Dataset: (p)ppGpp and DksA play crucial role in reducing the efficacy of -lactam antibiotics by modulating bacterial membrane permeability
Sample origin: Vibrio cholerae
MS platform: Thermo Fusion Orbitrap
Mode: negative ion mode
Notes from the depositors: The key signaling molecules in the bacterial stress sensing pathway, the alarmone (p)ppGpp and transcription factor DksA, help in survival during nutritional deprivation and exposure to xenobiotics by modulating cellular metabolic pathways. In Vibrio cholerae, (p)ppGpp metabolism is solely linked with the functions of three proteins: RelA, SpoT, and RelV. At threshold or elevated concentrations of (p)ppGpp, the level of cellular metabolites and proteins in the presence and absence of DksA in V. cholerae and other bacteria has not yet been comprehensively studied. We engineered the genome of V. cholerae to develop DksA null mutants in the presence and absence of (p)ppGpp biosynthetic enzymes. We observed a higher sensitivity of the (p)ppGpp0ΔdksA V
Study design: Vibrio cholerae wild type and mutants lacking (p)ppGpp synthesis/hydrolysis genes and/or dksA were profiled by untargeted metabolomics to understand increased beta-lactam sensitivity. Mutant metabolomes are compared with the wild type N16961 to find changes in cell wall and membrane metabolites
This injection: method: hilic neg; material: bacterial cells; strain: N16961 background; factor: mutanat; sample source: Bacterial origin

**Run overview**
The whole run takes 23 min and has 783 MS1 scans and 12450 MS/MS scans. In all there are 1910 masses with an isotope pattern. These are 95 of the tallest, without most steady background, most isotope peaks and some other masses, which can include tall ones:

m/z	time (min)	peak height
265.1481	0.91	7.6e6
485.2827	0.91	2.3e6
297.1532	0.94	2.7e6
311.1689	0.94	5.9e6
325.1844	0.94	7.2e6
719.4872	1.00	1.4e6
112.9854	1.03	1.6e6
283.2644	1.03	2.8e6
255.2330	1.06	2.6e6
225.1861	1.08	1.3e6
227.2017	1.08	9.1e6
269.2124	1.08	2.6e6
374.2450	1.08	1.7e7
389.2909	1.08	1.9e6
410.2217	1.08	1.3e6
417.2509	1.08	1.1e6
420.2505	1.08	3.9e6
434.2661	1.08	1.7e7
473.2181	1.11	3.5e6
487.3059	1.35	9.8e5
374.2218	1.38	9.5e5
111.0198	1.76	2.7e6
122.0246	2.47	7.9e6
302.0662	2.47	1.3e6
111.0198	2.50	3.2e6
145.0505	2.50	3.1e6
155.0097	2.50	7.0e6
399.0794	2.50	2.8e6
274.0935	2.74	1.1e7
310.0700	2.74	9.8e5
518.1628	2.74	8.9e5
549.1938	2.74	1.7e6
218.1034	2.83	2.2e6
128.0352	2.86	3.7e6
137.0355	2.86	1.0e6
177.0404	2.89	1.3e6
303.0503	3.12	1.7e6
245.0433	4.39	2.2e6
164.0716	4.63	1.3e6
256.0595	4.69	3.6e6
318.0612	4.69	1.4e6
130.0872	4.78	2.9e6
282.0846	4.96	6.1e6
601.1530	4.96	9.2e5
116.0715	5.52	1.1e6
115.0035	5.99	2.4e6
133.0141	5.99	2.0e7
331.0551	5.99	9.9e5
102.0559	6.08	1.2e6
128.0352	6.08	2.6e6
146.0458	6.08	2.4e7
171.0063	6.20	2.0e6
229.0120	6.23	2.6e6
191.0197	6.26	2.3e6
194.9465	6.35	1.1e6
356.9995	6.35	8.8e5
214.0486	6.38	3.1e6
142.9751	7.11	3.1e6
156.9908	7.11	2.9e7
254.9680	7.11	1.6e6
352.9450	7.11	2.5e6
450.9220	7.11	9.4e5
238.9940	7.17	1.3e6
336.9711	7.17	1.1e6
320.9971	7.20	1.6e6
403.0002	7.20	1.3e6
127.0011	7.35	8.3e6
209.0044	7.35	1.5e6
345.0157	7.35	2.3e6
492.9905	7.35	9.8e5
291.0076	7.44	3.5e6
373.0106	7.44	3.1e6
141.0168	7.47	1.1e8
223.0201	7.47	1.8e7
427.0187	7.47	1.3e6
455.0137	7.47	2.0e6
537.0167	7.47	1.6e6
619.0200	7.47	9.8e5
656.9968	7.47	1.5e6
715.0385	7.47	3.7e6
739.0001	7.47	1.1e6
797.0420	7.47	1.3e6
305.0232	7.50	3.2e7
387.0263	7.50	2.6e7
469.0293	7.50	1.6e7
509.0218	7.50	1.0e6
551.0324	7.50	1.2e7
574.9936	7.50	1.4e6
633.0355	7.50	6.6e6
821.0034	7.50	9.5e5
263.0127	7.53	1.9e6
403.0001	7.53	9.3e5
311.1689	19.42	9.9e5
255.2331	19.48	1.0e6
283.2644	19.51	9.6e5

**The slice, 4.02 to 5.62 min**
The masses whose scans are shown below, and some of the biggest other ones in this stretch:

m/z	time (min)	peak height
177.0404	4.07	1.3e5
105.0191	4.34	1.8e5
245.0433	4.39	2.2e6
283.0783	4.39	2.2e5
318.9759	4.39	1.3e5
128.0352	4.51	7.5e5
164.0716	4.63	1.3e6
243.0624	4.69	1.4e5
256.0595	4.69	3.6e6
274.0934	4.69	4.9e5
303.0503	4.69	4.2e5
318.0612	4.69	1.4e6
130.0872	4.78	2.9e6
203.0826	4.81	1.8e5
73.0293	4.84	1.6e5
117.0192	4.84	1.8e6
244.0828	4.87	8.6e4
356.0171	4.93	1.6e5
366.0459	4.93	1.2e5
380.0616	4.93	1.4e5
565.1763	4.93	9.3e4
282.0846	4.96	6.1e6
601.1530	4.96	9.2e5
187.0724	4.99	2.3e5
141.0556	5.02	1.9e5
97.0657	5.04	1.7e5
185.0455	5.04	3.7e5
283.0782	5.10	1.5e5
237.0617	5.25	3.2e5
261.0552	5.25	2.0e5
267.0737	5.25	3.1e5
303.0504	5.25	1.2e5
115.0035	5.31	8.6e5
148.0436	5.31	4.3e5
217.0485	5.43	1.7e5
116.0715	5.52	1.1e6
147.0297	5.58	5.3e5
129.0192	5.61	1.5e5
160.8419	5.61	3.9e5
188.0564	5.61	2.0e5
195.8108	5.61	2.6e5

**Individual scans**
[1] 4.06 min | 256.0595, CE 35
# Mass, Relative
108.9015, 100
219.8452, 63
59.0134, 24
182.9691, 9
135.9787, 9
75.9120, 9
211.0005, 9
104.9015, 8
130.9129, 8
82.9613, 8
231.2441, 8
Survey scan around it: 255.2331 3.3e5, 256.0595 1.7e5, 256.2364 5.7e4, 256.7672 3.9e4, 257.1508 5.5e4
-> Likely inorganic or metal-containing ion. Estimated probability 0.80.

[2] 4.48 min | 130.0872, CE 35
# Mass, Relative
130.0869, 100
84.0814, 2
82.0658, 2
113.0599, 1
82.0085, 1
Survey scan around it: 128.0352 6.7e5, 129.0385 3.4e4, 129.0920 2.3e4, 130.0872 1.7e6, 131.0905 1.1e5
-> The ion is C6H12NO2-. Estimated probability 1.00.
Annotated peaks: 82.0658 = C5H8N- | 84.0814 = C5H10N- | 113.0599 = C6H9O2- | 130.0869 = C6H12NO2- (precursor)

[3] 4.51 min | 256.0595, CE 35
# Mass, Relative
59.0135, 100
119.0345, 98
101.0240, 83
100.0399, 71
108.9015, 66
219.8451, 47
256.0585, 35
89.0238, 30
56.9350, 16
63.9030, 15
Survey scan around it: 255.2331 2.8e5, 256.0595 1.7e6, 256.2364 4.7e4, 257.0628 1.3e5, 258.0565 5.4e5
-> [M+Cl]- of C8H15NO6. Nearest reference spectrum N-acetylglucosamine, CC(O)=NC1C(O)OC(CO)C(O)C1O; the fit is partial, so an isomer is as likely. Could also be N-Acetyl-D-Mannosamine (CC(=O)NC(C=O)C(O)C(O)C(O)CO). (Organooxygen compounds).
Annotated peaks: 59.0135 = C2H3O2- | 89.0238 = C3H5O3- | 100.0399 = C4H6NO2- | 101.0240 = C4H5O3- | 119.0345 = C4H7O4- | 256.0585 = C8H15ClNO6- (precursor)

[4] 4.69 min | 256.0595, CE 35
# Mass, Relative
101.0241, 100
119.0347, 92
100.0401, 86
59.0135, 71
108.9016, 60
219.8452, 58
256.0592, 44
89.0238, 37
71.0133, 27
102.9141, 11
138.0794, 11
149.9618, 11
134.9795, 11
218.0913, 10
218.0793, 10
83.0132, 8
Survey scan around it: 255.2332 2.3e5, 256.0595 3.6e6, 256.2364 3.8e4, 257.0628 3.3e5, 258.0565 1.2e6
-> C8H15ClNO6-; most likely C8H15NO6 as [M+Cl]-. No structure assigned. Estimated probability 0.97. Class: Organooxygen compounds.
Annotated peaks: 59.0135 = C2H3O2- | 71.0133 = C3H3O2- | 83.0132 = C4H3O2- | 89.0238 = C3H5O3- | 100.0401 = C4H6NO2- | 101.0241 = C4H5O3- | 119.0347 = C4H7O4- | 256.0592 = C8H15ClNO6- (precursor)

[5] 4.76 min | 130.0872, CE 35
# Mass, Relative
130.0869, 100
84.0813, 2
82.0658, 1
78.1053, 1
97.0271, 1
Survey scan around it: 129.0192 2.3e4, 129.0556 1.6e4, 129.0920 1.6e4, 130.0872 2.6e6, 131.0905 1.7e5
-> The ion is C6H12NO2-. Estimated probability 1.00. Class: Carboxylic acids and derivatives.
Annotated peaks: 82.0658 = C5H8N- | 84.0813 = C5H10N- | 130.0869 = C6H12NO2- (precursor)

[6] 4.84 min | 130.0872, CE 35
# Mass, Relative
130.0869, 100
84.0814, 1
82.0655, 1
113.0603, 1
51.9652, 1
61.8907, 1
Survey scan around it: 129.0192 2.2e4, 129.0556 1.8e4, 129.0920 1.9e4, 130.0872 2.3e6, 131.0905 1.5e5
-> The ion is C6H12NO2-. Estimated probability 1.00. Class: Carboxylic acids and derivatives.
Annotated peaks: 82.0655 = C5H8N- | 84.0814 = C5H10N- | 113.0603 = C6H9O2- | 130.0869 = C6H12NO2- (precursor)

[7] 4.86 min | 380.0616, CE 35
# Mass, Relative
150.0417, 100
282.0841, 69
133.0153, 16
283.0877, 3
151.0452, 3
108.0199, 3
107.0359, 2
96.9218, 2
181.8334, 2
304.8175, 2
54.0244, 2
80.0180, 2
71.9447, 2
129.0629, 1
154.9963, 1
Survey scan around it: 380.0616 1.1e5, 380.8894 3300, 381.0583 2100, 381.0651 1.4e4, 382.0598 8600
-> Best formula C10H16N5O9P as [M-H]-; not identified further.
Annotated peaks: 150.0417 = C5H4N5O- | 282.0841 = C10H12N5O5-

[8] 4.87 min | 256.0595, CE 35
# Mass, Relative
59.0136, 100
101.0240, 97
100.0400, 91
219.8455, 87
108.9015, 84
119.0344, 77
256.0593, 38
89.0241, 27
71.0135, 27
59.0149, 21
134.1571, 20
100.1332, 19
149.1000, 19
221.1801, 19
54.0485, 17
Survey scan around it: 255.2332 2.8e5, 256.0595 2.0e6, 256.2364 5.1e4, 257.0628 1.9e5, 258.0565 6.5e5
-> C8H15ClNO6-; most likely C8H15NO6 as [M+Cl]-. No structure assigned. Estimated probability 0.96. Class: Organooxygen compounds.
Annotated peaks: 59.0136 = C2H3O2- | 71.0135 = C3H3O2- | 89.0241 = C3H5O3- | 100.0400 = C4H6NO2- | 101.0240 = C4H5O3- | 119.0344 = C4H7O4- | 256.0593 = C8H15ClNO6- (precursor)

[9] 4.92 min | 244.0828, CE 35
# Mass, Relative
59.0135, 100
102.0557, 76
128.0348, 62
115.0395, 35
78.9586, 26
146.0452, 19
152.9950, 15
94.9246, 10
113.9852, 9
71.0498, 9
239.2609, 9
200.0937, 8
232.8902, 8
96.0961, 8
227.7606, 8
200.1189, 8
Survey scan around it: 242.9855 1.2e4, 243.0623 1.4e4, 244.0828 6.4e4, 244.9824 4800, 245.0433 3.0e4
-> The ion is C10H14NO6-. Estimated probability 1.00. Class: Carboxylic acids and derivatives.
Annotated peaks: 59.0135 = C2H3O2- | 71.0498 = C4H7O- | 102.0557 = C4H8NO2- | 115.0395 = C5H7O3- | 128.0348 = C5H6NO3- | 146.0452 = C5H8NO4-

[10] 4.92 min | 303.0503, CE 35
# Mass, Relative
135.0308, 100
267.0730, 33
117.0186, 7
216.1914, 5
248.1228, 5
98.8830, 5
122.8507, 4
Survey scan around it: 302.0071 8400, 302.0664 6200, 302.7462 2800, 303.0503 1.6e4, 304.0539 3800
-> The ion is C10H12ClN4O5-. Estimated probability 0.98.
Annotated peaks: 117.0186 = C4H5O4- | 135.0308 = C5H3N4O- | 267.0730 = C10H11N4O5-

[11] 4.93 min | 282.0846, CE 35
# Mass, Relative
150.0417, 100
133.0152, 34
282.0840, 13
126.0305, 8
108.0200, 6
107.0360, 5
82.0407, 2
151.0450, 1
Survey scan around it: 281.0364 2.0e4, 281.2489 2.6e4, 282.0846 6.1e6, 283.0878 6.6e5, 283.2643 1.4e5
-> Guanosine, C10H13N5O5, [M-H]-, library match (level 2). SMILES Nc1nc(=O)c2ncn(C3OC(CO)C(O)C3O)c2[nH]1. (Nucleosides, nucleotides, and analogues > Purine nucleosides).
Annotated peaks: 82.0407 = C3H4N3- | 107.0360 = C4H3N4- | 108.0200 = C4H2N3O- | 126.0305 = C4H4N3O2- | 150.0417 = C5H4N5O- | 282.0840 = C10H12N5O5- (precursor)

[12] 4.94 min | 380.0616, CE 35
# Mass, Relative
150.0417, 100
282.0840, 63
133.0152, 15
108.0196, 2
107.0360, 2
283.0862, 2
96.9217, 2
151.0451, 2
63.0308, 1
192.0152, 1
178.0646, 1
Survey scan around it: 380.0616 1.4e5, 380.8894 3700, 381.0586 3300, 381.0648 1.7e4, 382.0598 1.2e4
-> C10H15N5O9P- fits the precursor's mass; [M-H]- of C10H16N5O9P. Structure not assigned.
Annotated peaks: 150.0417 = C5H4N5O- | 282.0840 = C10H12N5O5-

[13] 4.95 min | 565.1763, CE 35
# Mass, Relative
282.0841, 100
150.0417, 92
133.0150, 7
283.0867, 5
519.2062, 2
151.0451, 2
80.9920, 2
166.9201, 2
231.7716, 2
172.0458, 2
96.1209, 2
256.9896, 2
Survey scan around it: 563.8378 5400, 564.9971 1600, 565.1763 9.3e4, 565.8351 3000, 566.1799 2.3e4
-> Elutes with scan 11, and together they fit one molecule, C10H13N5O5, as [M-H]- there and [2M-H]- here. The ion is then C20H25N10O10-.
Annotated peaks: 150.0417 = C5H4N5O-

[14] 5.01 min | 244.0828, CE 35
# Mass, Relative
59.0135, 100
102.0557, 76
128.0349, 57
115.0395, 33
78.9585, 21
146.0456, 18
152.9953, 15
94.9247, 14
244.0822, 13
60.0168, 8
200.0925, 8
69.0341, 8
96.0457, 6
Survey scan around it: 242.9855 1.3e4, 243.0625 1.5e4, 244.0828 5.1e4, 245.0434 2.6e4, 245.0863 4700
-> The ion is C10H14NO6-. Estimated probability 1.00. Class: Carboxylic acids and derivatives.
Annotated peaks: 59.0135 = C2H3O2- | 69.0341 = C4H5O- | 96.0457 = C5H6NO- | 102.0557 = C4H8NO2- | 115.0395 = C5H7O3- | 128.0349 = C5H6NO3- | 146.0456 = C5H8NO4- | 200.0925 = C9H14NO4- | 244.0822 = C10H14NO6- (precursor)

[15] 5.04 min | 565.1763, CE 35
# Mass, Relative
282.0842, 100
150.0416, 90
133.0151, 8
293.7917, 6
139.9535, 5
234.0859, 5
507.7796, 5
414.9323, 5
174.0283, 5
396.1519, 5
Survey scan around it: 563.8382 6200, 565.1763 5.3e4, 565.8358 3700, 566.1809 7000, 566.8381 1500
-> Appears at about the same time as scan 11, and the two masses fit one molecule, C10H13N5O5, as [M-H]- there and [2M-H]- here. So this ion is probably C20H25N10O10-.
Annotated peaks: 150.0416 = C5H4N5O-

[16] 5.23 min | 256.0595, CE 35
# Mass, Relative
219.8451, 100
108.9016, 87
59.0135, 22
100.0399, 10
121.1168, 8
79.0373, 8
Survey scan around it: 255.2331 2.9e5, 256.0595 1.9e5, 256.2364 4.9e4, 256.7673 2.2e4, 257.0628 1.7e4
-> Likely inorganic or metal-containing ion. Estimated probability 0.80.

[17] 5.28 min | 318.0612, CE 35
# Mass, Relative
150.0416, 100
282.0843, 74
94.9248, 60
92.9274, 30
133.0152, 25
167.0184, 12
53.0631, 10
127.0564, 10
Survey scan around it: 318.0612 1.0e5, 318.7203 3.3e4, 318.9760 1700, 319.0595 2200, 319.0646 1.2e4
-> Likely Guanosine, Nc1nc2c(ncn2C2OC(CO)C(O)C2O)c(=O)[nH]1 (C10H13N5O5, [M+Cl]-). Estimated probability 0.83.
Annotated peaks: 150.0416 = C5H4N5O- | 282.0843 = C10H12N5O5-
Structure candidates for C10H13N5O5 [M+Cl]-, most likely first: Guanosine, Nc1nc2c(ncn2C2OC(CO)C(O)C2O)c(=O)[nH]1: 83% | other: 17%

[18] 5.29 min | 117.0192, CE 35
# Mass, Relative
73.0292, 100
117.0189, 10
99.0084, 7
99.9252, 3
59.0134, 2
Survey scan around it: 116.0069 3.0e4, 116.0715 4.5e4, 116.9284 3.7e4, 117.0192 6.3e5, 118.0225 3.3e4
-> Likely Succinic acid, O=C(O)CCC(=O)O (C4H6O4, [M-H]-). Estimated probability 0.78.
Annotated peaks: 73.0292 = C3H5O2- | 99.0084 = C4H3O3- | 117.0189 = C4H5O4- (precursor)
Structure candidates for C4H6O4 [M-H]-, most likely first: Succinic acid, O=C(O)CCC(=O)O: 78% | other: 22%

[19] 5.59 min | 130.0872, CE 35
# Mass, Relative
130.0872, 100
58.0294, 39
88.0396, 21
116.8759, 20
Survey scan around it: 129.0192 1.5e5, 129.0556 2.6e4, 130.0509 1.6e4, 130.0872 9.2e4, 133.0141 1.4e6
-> The ion is C6H12NO2-. Estimated probability 0.96.
Annotated peaks: 58.0294 = C2H4NO- | 88.0396 = C3H6NO2- | 130.0872 = C6H12NO2- (precursor)

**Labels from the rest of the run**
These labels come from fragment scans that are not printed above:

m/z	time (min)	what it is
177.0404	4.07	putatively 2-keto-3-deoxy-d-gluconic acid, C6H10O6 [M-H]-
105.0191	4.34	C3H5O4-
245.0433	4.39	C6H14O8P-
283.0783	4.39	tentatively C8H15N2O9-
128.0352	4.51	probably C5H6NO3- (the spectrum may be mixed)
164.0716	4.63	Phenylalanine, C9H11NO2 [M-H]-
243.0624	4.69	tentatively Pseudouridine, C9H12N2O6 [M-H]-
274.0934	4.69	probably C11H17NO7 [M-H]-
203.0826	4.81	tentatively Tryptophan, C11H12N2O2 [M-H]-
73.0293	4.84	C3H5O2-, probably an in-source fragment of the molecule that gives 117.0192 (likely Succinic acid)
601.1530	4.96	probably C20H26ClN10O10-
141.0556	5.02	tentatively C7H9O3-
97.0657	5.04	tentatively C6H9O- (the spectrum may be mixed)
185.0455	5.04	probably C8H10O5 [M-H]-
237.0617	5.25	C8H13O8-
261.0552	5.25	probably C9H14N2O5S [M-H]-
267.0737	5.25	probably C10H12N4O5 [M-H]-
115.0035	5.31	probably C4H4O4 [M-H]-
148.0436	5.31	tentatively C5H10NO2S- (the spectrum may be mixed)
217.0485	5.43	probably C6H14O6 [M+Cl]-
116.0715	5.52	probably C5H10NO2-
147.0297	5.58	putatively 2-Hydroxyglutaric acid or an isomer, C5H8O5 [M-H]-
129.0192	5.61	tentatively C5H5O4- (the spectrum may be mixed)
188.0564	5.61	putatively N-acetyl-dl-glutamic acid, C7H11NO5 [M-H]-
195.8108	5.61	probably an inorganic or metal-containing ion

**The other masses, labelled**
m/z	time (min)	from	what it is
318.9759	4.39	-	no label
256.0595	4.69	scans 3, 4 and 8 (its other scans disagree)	tentatively N-acetylglucosamine or an isomer, C8H15NO6 [M+Cl]-
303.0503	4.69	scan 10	C10H12ClN4O5-
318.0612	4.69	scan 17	likely Guanosine, C10H13N5O5 [M+Cl]-
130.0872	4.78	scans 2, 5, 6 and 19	C6H12NO2-
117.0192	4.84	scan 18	likely Succinic acid, C4H6O4 [M-H]-
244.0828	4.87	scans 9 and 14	C10H14NO6-
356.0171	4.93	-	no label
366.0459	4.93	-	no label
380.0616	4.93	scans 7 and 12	probably C10H16N5O9P [M-H]-
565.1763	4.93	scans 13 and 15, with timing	probably [2M-H]- of the molecule that gives 282.0846 (putatively Guanosine)
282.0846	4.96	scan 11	putatively Guanosine, C10H13N5O5 [M-H]-
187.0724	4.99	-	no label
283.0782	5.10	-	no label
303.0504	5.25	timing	probably [M+Cl]- of the molecule that gives 267.0737 (C10H12N4O5)
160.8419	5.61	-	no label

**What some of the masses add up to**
- At 4.84 min, 2 masses probably come from one molecule, likely Succinic acid (C4H6O4): 117.0192 [M-H]- and 73.0293 fragment.
- At 4.96 min, 2 masses probably come from one molecule, putatively Guanosine (C10H13N5O5): 282.0846 [M-H]- and 565.1763 [2M-H]-.
- At 5.25 min, 2 masses probably come from one molecule, C10H12N4O5: 267.0737 [M-H]- and 303.0504 [M+Cl]-.